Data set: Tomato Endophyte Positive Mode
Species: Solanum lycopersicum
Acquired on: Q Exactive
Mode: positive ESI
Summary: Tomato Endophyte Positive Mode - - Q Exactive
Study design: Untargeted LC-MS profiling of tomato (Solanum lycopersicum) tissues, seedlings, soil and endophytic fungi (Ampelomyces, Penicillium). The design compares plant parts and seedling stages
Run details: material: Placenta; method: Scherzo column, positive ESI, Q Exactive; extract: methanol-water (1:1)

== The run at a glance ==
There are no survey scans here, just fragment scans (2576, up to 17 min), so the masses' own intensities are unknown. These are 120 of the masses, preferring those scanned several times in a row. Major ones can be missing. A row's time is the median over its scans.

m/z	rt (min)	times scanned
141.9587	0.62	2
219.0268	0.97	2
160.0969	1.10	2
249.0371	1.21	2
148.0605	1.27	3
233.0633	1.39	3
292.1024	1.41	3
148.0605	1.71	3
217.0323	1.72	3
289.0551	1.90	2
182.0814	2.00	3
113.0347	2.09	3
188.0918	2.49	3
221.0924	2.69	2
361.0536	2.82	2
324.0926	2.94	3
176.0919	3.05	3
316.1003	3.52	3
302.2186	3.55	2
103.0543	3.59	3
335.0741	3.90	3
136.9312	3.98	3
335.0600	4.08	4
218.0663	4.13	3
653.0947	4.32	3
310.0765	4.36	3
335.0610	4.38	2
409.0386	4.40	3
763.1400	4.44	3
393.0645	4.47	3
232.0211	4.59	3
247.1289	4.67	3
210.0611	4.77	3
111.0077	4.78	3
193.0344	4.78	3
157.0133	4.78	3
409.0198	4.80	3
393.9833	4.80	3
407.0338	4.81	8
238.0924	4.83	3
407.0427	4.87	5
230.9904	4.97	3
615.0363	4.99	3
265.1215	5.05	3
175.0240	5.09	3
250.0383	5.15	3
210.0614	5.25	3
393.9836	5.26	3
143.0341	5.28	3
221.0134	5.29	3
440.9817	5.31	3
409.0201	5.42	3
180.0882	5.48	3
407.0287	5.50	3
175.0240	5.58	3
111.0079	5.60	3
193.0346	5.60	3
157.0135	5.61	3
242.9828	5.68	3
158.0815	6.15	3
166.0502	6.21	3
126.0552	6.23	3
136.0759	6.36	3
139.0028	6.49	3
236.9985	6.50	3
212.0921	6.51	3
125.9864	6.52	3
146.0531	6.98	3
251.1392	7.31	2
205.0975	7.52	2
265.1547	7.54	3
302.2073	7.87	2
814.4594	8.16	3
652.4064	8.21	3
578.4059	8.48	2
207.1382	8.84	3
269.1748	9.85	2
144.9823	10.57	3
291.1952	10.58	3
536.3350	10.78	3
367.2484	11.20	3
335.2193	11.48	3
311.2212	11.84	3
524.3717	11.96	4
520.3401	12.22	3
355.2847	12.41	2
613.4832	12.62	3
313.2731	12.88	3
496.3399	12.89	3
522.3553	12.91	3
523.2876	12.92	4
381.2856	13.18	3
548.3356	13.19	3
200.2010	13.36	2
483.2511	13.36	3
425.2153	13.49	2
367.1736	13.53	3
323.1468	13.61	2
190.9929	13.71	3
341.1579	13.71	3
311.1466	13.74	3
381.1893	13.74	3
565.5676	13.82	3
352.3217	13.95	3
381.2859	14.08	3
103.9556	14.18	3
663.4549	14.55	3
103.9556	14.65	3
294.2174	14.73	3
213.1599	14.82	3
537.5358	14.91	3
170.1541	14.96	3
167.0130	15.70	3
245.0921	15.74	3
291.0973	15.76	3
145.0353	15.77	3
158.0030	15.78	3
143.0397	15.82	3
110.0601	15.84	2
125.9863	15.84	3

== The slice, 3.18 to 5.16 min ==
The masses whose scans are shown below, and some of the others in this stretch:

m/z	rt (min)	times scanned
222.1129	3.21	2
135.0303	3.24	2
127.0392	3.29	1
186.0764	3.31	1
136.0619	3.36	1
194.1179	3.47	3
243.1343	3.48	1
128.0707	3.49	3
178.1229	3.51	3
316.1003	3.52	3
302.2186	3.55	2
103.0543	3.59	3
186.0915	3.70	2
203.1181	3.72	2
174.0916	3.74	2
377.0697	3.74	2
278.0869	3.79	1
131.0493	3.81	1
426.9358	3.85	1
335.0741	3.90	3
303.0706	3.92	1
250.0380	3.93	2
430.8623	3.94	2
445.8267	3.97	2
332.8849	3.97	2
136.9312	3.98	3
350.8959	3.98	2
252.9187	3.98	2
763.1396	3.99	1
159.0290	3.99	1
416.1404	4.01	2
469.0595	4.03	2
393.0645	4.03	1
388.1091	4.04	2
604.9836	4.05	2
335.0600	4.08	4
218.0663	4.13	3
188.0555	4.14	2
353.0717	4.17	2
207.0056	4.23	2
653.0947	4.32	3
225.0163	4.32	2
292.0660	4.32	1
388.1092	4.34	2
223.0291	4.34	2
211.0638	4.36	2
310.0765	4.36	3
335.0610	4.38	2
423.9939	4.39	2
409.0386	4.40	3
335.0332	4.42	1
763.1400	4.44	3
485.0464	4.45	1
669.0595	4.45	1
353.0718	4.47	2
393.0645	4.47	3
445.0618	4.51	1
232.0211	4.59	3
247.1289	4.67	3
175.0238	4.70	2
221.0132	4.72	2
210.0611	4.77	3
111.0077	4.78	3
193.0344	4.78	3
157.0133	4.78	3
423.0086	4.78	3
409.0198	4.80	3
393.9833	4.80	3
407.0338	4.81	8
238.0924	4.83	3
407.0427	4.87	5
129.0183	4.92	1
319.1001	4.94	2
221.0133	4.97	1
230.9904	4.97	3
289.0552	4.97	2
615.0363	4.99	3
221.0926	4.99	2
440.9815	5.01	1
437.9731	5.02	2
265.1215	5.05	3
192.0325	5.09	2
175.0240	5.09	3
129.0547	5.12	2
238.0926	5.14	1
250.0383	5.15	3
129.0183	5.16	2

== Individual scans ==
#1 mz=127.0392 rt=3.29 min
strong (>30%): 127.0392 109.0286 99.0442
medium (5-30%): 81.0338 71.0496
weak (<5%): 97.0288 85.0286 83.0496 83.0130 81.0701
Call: Ion formula C6H7O3+; adduct and structure open. Confidence 1.00.
Peak assignments:
- m/z 127.0392 C6H7O3+ (precursor)
- m/z 109.0286 C6H5O2+ (H2O lost)
- m/z 99.0442 C5H7O2+ (CO lost)
- m/z 97.0288 C5H5O2+ (CH2O lost)
- m/z 85.0286 C4H5O2+ (C2H2O lost)
- m/z 83.0496 C5H7O+ (CO2 lost)
- m/z 83.0130 C4H3O2+ (C2H4O lost)
- m/z 81.0338 C5H5O+ (CH2O2 lost)
- m/z 71.0496 C4H7O+ (C2O2 lost)

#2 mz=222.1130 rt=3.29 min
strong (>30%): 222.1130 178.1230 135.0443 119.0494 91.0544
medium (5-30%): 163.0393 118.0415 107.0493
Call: Ion formula C12H16NO3+; adduct and structure open. Confidence 1.00.
Peak assignments:
- m/z 222.1130 C12H16NO3+ (precursor)
- m/z 178.1230 C11H16NO+ (CO2 lost)
- m/z 163.0393 C9H7O3+ (C3H9N lost)
- m/z 135.0443 C8H7O2+ (C4H9NO lost)
- m/z 119.0494 C8H7O+
- m/z 118.0415 C8H6O+•
- m/z 107.0493 C7H7O+
- m/z 91.0544 C7H7+

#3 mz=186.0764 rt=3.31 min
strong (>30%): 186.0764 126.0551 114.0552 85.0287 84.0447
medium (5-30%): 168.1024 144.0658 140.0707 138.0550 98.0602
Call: Ion formula C8H12NO4+; adduct and structure open. Confidence 1.00.
Peak assignments:
- m/z 186.0764 C8H12NO4+ (precursor)
- m/z 144.0658 C6H10NO3+ (C2H2O lost)
- m/z 140.0707 C7H10NO2+ (CH2O2 lost)
- m/z 138.0550 C7H8NO2+ (CH4O2 lost)
- m/z 126.0551 C6H8NO2+ (C2H4O2 lost)
- m/z 114.0552 C5H8NO2+ (C3H4O2 lost)
- m/z 98.0602 C5H8NO+ (C3H4O3 lost)
- m/z 85.0287 C4H5O2+
- m/z 84.0447 C4H6NO+

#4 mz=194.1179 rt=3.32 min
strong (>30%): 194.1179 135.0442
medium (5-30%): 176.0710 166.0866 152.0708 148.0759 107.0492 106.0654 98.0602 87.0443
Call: Ion formula C11H16NO2+; adduct and structure open. Confidence 1.00.
Peak assignments:
- m/z 194.1179 C11H16NO2+ (precursor)
- m/z 166.0866 C9H12NO2+ (C2H4 lost)
- m/z 152.0708 C8H10NO2+ (C3H6 lost)
- m/z 148.0759 C9H10NO+ (C2H6O lost)
- m/z 135.0442 C8H7O2+ (C3H9N lost)
- m/z 107.0492 C7H7O+ (C4H9NO lost)
- m/z 106.0654 C7H8N+ (C4H8O2 lost)
- m/z 98.0602 C5H8NO+ (C6H8O lost)
- m/z 87.0443 C4H7O2+
Ranked candidates:
- isoproterenol, CC(C)NCC(O)c1ccc(O)c(O)c1 as [M+H-H2O]+, p=0.14
- 2-phenyl-2-(propan-2-ylamino)acetic acid, CC(C)NC(C(=O)O)c1ccccc1 as [M+H]+, p=0.06
- (4-carboxyphenyl)methyl-trimethylazanium, C[N+](C)(C)Cc1ccc(C(=O)O)cc1 as [M]+, p=0.05
- 2-phenyl-2-(propylamino)acetic acid, CCCNC(C(=O)O)c1ccccc1 as [M+H]+, p=0.04
- other, p=0.71

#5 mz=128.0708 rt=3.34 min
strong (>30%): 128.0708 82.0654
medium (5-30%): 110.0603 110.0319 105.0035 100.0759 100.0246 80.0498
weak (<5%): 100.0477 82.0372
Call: Ion formula C6H10NO2+; adduct and structure open. Confidence 1.00.
Peak assignments:
- m/z 128.0708 C6H10NO2+ (precursor)
- m/z 110.0603 C6H8NO+ (H2O lost)
- m/z 100.0759 C5H10NO+ (CO lost)
- m/z 82.0654 C5H8N+ (CH2O2 lost)
- m/z 80.0498 C5H6N+ (CH4O2 lost)

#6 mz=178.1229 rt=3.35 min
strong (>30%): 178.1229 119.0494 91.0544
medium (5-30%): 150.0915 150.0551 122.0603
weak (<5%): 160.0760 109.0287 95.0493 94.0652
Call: Ion formula C11H16NO+; adduct and structure open. Confidence 1.00.
Peak assignments:
- m/z 178.1229 C11H16NO+ (precursor)
- m/z 150.0915 C9H12NO+ (C2H4 lost)
- m/z 122.0603 C7H8NO+ (C4H8 lost)
- m/z 119.0494 C8H7O+ (C3H9N lost)
- m/z 91.0544 C7H7+ (C4H9NO lost)

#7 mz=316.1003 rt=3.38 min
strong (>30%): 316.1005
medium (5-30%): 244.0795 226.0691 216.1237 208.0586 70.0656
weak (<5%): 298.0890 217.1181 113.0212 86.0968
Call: Tentative: N-Acetylmuramic Acid (C11H19NO8, [M+Na]+), CC(=O)NC1C(O)OC(CO)C(O)C1OC(C)C(=O)O, or a close isomer.
Peak assignments:
- m/z 316.1005 C11H19NNaO8+ (precursor)
- m/z 298.0890 C11H17NNaO7+ (H2O lost)
- m/z 244.0795 C8H15NNaO6+ (C3H4O2 lost)
- m/z 226.0691 C8H13NNaO5+ (C3H6O3 lost)
- m/z 208.0586 C8H11NNaO4+
- m/z 113.0212 C3H6NaO3+

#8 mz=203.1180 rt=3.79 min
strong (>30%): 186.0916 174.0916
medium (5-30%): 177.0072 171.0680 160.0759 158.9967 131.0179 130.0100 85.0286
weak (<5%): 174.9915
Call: Likely formula C12H14N2O ([M+H]+, ion C12H15N2O+). Confidence 0.98.
Peak assignments:
- m/z 186.0916 C12H12NO+ (NH3 lost)
- m/z 174.0916 C11H12NO+ (CH3N lost)
- m/z 160.0759 C10H10NO+ (C2H5N lost)
Ranked candidates for C12H14N2O [M+H]+:
- Tetrahydroharmol, CC1NCCc2c1[nH]c1cc(O)ccc21, p=0.20
- 1-methyl-2,3,4,9-tetrahydro-1H-pyrido[3,4-b]indol-6-ol, CC1NCCc2c1[nH]c1ccc(O)cc21, p=0.19
- 1,2,3,4,5,6-hexahydroazepino[4,5-b]indol-8-ol, Oc1ccc2c3c([nH]c2c1)CCNCC3, p=0.03
- other, p=0.58

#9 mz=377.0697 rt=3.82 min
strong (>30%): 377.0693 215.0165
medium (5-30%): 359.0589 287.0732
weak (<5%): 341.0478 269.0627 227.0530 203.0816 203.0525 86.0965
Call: Precursor loses H2O to 359.0589, 2 H2O to 341.0478, C6H10O5 to 215.0165. Low-mass fragments fit 86.0965 C5H12N+.

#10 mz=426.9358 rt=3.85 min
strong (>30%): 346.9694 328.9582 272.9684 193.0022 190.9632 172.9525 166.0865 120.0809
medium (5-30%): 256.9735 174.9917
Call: Likely inorganic or metal-containing ion. Confidence 0.80.

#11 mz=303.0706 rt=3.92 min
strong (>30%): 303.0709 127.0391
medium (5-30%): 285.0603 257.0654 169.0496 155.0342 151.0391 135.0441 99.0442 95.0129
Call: The ion is best explained as C12H15O9+.
Peak assignments:
- m/z 303.0709 C12H15O9+ (precursor)
- m/z 285.0603 C12H13O8+ (H2O lost)
- m/z 257.0654 C11H13O7+ (CH2O2 lost)
- m/z 169.0496 C8H9O4+
- m/z 155.0342 C7H7O4+
- m/z 151.0391 C8H7O3+
- m/z 135.0441 C8H7O2+
- m/z 127.0391 C6H7O3+
- m/z 99.0442 C5H7O2+
- m/z 95.0129 C5H3O2+

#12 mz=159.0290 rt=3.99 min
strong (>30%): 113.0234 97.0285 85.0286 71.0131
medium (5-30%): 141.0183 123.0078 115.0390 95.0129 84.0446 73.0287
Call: Ion formula C6H7O5+; adduct and structure open. Confidence 0.97.
Peak assignments:
- m/z 141.0183 C6H5O4+ (H2O lost)
- m/z 115.0390 C5H7O3+ (CO2 lost)
- m/z 113.0234 C5H5O3+ (CH2O2 lost)
- m/z 97.0285 C5H5O2+ (CH2O3 lost)
- m/z 95.0129 C5H3O2+ (CH2O2 + H2O lost)
- m/z 85.0286 C4H5O2+ (C2H2O3 lost)
- m/z 73.0287 C3H5O2+ (C3H2O3 lost)
- m/z 71.0131 C3H3O2+ (C3H4O3 lost)

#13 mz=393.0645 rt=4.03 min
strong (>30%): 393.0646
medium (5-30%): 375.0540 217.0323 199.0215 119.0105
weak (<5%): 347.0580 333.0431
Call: Ion formula C12H18NaO13+; adduct and structure open. Confidence 1.00.
Peak assignments:
- m/z 393.0646 C12H18NaO13+ (precursor)
- m/z 375.0540 C12H16NaO12+ (H2O lost)
- m/z 333.0431 C10H14NaO11+ (C2H4O2 lost)
- m/z 217.0323 C6H10NaO7+
- m/z 199.0215 C6H8NaO6+
- m/z 119.0105 C5H4NaO2+

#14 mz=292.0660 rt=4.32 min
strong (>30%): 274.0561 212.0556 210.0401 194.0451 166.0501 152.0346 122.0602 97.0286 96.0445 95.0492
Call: Formula only (level 4): ion C10H14NO9+; adduct uncertain.
Peak assignments:
- m/z 274.0561 C10H12NO8+ (H2O lost)
- m/z 212.0556 C9H10NO5+ (CH4O4 lost)
- m/z 210.0401 C9H8NO5+
- m/z 194.0451 C9H8NO4+
- m/z 166.0501 C8H8NO3+
- m/z 152.0346 C7H6NO3+
- m/z 122.0602 C7H8NO+
- m/z 97.0286 C5H5O2+
- m/z 96.0445 C5H6NO+
- m/z 95.0492 C6H7O+

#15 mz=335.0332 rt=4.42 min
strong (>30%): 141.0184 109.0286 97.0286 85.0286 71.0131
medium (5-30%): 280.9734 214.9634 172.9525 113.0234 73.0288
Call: Low-mass fragments fit 113.0234 C5H5O3+, 109.0286 C6H5O2+, 97.0286 C5H5O2+, 85.0286 C4H5O2+, 73.0288 C3H5O2+, 71.0131 C3H3O2+.

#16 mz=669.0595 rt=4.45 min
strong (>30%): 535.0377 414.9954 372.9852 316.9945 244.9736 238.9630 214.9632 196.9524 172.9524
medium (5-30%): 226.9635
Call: Ranked ion formulas (unconfirmed): C21H28NaO19P2+ 0.14.

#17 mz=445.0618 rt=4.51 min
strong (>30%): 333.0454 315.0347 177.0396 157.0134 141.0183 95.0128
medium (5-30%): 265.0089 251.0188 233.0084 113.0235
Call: C17H17O14+ fits the precursor's mass; [M+H]+ of C17H16O14. Structure not assigned.
Peak assignments:
- m/z 333.0454 C12H13O11+
- m/z 315.0347 C12H11O10+
- m/z 251.0188 C11H7O7+
- m/z 177.0396 C6H9O6+
- m/z 157.0134 C6H5O5+
- m/z 141.0183 C6H5O4+
- m/z 113.0235 C5H5O3+
- m/z 95.0128 C5H3O2+

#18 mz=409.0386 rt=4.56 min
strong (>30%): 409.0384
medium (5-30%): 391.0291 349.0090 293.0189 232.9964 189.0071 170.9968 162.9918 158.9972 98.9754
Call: Precursor loses H2O to 391.0291.

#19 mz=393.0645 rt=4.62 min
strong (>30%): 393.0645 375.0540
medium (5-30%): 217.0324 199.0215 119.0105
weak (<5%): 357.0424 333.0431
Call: Ion formula C12H18NaO13+; adduct and structure open. Confidence 1.00.
Peak assignments:
- m/z 393.0645 C12H18NaO13+ (precursor)
- m/z 375.0540 C12H16NaO12+ (H2O lost)
- m/z 217.0324 C6H10NaO7+
- m/z 199.0215 C6H8NaO6+
- m/z 119.0105 C5H4NaO2+

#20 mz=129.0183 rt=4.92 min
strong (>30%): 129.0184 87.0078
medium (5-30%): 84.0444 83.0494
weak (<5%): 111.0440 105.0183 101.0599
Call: Ion formula probably C5H5O4+. Confidence 0.83.
Peak assignments:
- m/z 129.0184 C5H5O4+ (precursor)
- m/z 87.0078 C3H3O3+ (C2H2O lost)
Ranked candidates for C5H4O4 [M+H]+:
- 2-methylidene-1,3-dioxane-4,6-dione, C=C1OC(=O)CC(=O)O1, p=0.11
- 1,4-dioxepine-5,7-dione, O=C1CC(=O)OC=CO1, p=0.08
- 1,5-dioxaspiro[3.3]heptane-2,6-dione, O=C1CC2(CC(=O)O2)O1, p=0.05
- O=C1C=C(O)OC(=O)C1 (in silico), p=0.05
- 4,5-dihydroxypyran-2-one, O=c1cc(O)c(O)co1, p=0.05
- other, p=0.66

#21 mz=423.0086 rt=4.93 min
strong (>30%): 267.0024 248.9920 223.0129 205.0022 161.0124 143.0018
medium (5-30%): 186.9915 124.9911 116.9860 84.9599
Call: Likely metal adduct ion. Confidence 0.62.

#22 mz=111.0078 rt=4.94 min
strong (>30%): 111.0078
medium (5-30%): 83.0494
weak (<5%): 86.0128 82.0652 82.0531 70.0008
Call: Ion formula C5H3O3+; adduct and structure open. Possibly formed in the source.

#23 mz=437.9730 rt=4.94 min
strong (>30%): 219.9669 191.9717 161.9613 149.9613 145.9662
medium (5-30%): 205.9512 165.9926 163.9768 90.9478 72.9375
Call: Likely inorganic or metal-containing ion. Confidence 0.80.

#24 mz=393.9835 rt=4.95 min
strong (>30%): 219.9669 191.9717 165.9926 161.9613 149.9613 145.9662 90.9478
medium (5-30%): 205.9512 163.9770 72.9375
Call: Likely inorganic or metal-containing ion. Confidence 0.80.

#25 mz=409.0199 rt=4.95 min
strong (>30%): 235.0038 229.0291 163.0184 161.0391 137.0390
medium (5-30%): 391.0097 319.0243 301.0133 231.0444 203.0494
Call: Likely metal adduct ion. Confidence 0.76.

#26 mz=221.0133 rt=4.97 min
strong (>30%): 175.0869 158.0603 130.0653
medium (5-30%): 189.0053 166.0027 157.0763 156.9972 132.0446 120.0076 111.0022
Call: Precursor loses CH2O2 + H2O to 156.9972.

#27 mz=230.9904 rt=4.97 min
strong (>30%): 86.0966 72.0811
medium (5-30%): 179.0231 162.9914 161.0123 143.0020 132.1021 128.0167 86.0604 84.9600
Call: No annotation.

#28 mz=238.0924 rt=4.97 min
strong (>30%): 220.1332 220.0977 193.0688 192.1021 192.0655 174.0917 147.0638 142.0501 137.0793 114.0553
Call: Low-mass fragments fit 114.0553 C5H8NO2+.

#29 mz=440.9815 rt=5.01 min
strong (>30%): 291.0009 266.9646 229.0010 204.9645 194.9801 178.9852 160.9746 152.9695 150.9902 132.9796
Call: Likely inorganic or metal-containing ion. Confidence 0.80.

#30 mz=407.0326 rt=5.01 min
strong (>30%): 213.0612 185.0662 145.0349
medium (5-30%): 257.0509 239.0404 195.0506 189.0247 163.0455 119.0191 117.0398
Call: No confident match or formula.

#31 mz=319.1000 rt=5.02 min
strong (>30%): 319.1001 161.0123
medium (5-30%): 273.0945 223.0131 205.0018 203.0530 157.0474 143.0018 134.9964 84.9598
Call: Likely formula C11H20O9 ([M+Na]+, ion C11H20NaO9+).

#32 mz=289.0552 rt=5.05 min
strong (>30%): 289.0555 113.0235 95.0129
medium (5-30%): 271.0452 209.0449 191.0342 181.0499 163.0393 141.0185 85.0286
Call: Ion formula C11H13O9+; adduct and structure open. Confidence 0.96.
Peak assignments:
- m/z 289.0555 C11H13O9+ (precursor)
- m/z 271.0452 C11H11O8+ (H2O lost)
- m/z 209.0449 C10H9O5+ (CH4O4 lost)
- m/z 191.0342 C10H7O4+
- m/z 181.0499 C9H9O4+
- m/z 163.0393 C9H7O3+
- m/z 141.0185 C6H5O4+
- m/z 113.0235 C5H5O3+
- m/z 95.0129 C5H3O2+
- m/z 85.0286 C4H5O2+

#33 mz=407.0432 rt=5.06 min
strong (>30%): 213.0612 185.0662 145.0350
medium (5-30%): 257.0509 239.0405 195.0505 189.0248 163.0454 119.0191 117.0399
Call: Ion formula C12H16NaO14+; adduct and structure open. Confidence 0.97. Class: Carboxylic acids and derivatives. Another ion of the same compound would help confirm this.
Peak assignments:
- m/z 257.0509 C7H13O10+
- m/z 239.0405 C7H11O9+
- m/z 213.0612 C6H13O8+
- m/z 195.0505 C6H11O7+
- m/z 185.0662 C5H13O7+

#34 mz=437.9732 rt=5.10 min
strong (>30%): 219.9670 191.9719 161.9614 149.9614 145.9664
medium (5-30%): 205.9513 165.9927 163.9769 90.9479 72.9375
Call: Likely inorganic or metal-containing ion. Confidence 0.80.

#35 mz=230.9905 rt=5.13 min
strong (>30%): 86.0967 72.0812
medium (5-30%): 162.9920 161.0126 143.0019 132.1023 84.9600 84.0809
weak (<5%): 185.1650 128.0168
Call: Unassigned.

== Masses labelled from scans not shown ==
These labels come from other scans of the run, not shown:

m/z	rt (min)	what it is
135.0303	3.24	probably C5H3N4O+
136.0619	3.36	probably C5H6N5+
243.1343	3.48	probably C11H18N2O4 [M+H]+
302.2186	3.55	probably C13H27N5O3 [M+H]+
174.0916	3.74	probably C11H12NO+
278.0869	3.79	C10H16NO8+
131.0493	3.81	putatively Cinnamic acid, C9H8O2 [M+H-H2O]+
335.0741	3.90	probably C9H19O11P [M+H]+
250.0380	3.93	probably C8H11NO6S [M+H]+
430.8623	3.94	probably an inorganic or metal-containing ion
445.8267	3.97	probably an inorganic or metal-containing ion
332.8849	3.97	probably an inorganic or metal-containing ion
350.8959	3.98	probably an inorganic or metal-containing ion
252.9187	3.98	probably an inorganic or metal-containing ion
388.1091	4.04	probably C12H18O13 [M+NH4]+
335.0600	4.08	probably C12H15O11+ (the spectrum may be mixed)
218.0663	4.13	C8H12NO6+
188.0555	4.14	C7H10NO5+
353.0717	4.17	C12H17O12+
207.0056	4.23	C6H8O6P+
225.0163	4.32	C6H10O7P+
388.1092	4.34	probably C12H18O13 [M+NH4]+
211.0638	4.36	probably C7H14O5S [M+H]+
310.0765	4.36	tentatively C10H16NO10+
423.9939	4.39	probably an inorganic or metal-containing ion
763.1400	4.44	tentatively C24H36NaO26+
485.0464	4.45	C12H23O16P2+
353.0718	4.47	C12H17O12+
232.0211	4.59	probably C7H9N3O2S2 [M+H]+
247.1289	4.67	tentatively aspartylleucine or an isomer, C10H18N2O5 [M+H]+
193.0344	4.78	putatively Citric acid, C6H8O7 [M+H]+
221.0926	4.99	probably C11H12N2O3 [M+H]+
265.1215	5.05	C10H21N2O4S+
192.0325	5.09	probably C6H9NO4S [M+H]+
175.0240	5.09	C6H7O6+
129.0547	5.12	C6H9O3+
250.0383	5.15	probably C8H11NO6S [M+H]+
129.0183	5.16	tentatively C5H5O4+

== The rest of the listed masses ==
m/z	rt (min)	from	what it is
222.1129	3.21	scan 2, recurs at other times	C12H16NO3+ (perhaps background, or a peak's tail)
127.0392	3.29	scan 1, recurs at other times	C6H7O3+ (perhaps background, or a peak's tail)
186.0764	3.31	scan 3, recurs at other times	C8H12NO4+ (perhaps background, or a peak's tail)
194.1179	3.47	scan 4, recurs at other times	C11H16NO2+ (perhaps background, or a peak's tail)
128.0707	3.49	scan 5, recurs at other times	C6H10NO2+ (perhaps background, or a peak's tail)
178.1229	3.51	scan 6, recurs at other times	C11H16NO+ (perhaps background, or a peak's tail)
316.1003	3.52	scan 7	tentatively N-Acetylmuramic Acid or an isomer, C11H19NO8 [M+Na]+
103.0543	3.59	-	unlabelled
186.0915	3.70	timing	probably [M+H-NH3]+ of the molecule that gives 203.1181 (C12H14N2O)
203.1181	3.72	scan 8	probably C12H14N2O [M+H]+
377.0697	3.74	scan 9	unlabelled
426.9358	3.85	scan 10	probably an inorganic or metal-containing ion
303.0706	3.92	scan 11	C12H15O9+
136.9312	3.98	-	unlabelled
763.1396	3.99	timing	probably [2M+Na]+ of the molecule that gives 388.1091 (C12H18O13)
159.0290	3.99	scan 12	C6H7O5+
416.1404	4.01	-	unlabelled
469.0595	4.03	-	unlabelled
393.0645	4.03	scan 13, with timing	probably [M+Na]+ of the molecule that gives 388.1091 (C12H18O13)
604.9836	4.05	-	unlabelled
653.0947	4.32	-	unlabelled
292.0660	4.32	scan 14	C10H14NO9+
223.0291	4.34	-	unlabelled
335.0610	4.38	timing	probably [M+H-2H2O]+ of the molecule that gives 388.1092 (C12H18O13)
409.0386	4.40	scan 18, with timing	probably [M+K]+ of the molecule that gives 388.1092 (C12H18O13)
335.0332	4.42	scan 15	unlabelled
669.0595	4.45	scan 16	unlabelled
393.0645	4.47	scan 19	C12H18NaO13+
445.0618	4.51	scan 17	probably C17H16O14 [M+H]+
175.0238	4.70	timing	probably [M+H-H2O]+ of the molecule that gives 193.0344 (putatively Citric acid)
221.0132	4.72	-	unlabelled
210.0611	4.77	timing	probably [M+NH4]+ of the molecule that gives 193.0344 (putatively Citric acid)
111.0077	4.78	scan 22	probably C5H3O3+
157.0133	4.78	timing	probably [M+H-2H2O]+ of the molecule that gives 193.0344 (putatively Citric acid)
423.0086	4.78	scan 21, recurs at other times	probably a metal adduct ion (perhaps background, or a peak's tail)
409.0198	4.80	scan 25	probably a metal adduct ion
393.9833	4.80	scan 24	probably an inorganic or metal-containing ion
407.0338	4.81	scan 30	unlabelled
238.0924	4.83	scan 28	unlabelled
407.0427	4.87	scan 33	probably C12H16NaO14+
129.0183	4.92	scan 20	tentatively C5H5O4+
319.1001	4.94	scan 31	probably C11H20O9 [M+Na]+
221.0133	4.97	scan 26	unlabelled
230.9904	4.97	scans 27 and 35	unlabelled
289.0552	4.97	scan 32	C11H13O9+
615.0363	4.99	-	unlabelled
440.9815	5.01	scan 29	probably an inorganic or metal-containing ion
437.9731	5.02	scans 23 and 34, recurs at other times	probably an inorganic or metal-containing ion (perhaps background, or a peak's tail)
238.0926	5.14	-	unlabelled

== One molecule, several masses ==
- At 3.72 min, 2 masses probably come from one molecule, C12H14N2O: 203.1181 [M+H]+ and 186.0915 [M+H-NH3]+.
- At 4.04 min, 3 masses probably come from one molecule, C12H18O13: 388.1091 [M+NH4]+, 393.0645 [M+Na]+ and 763.1396 [2M+Na]+.
- At 4.34 min, 3 masses probably come from one molecule, C12H18O13: 388.1092 [M+NH4]+, 409.0386 [M+K]+ and 335.0610 [M+H-2H2O]+.
- At 4.78 min, 4 masses probably come from one molecule, putatively Citric acid (C6H8O7): 193.0344 [M+H]+, 210.0611 [M+NH4]+, 175.0238 [M+H-H2O]+ and 157.0133 [M+H-2H2O]+.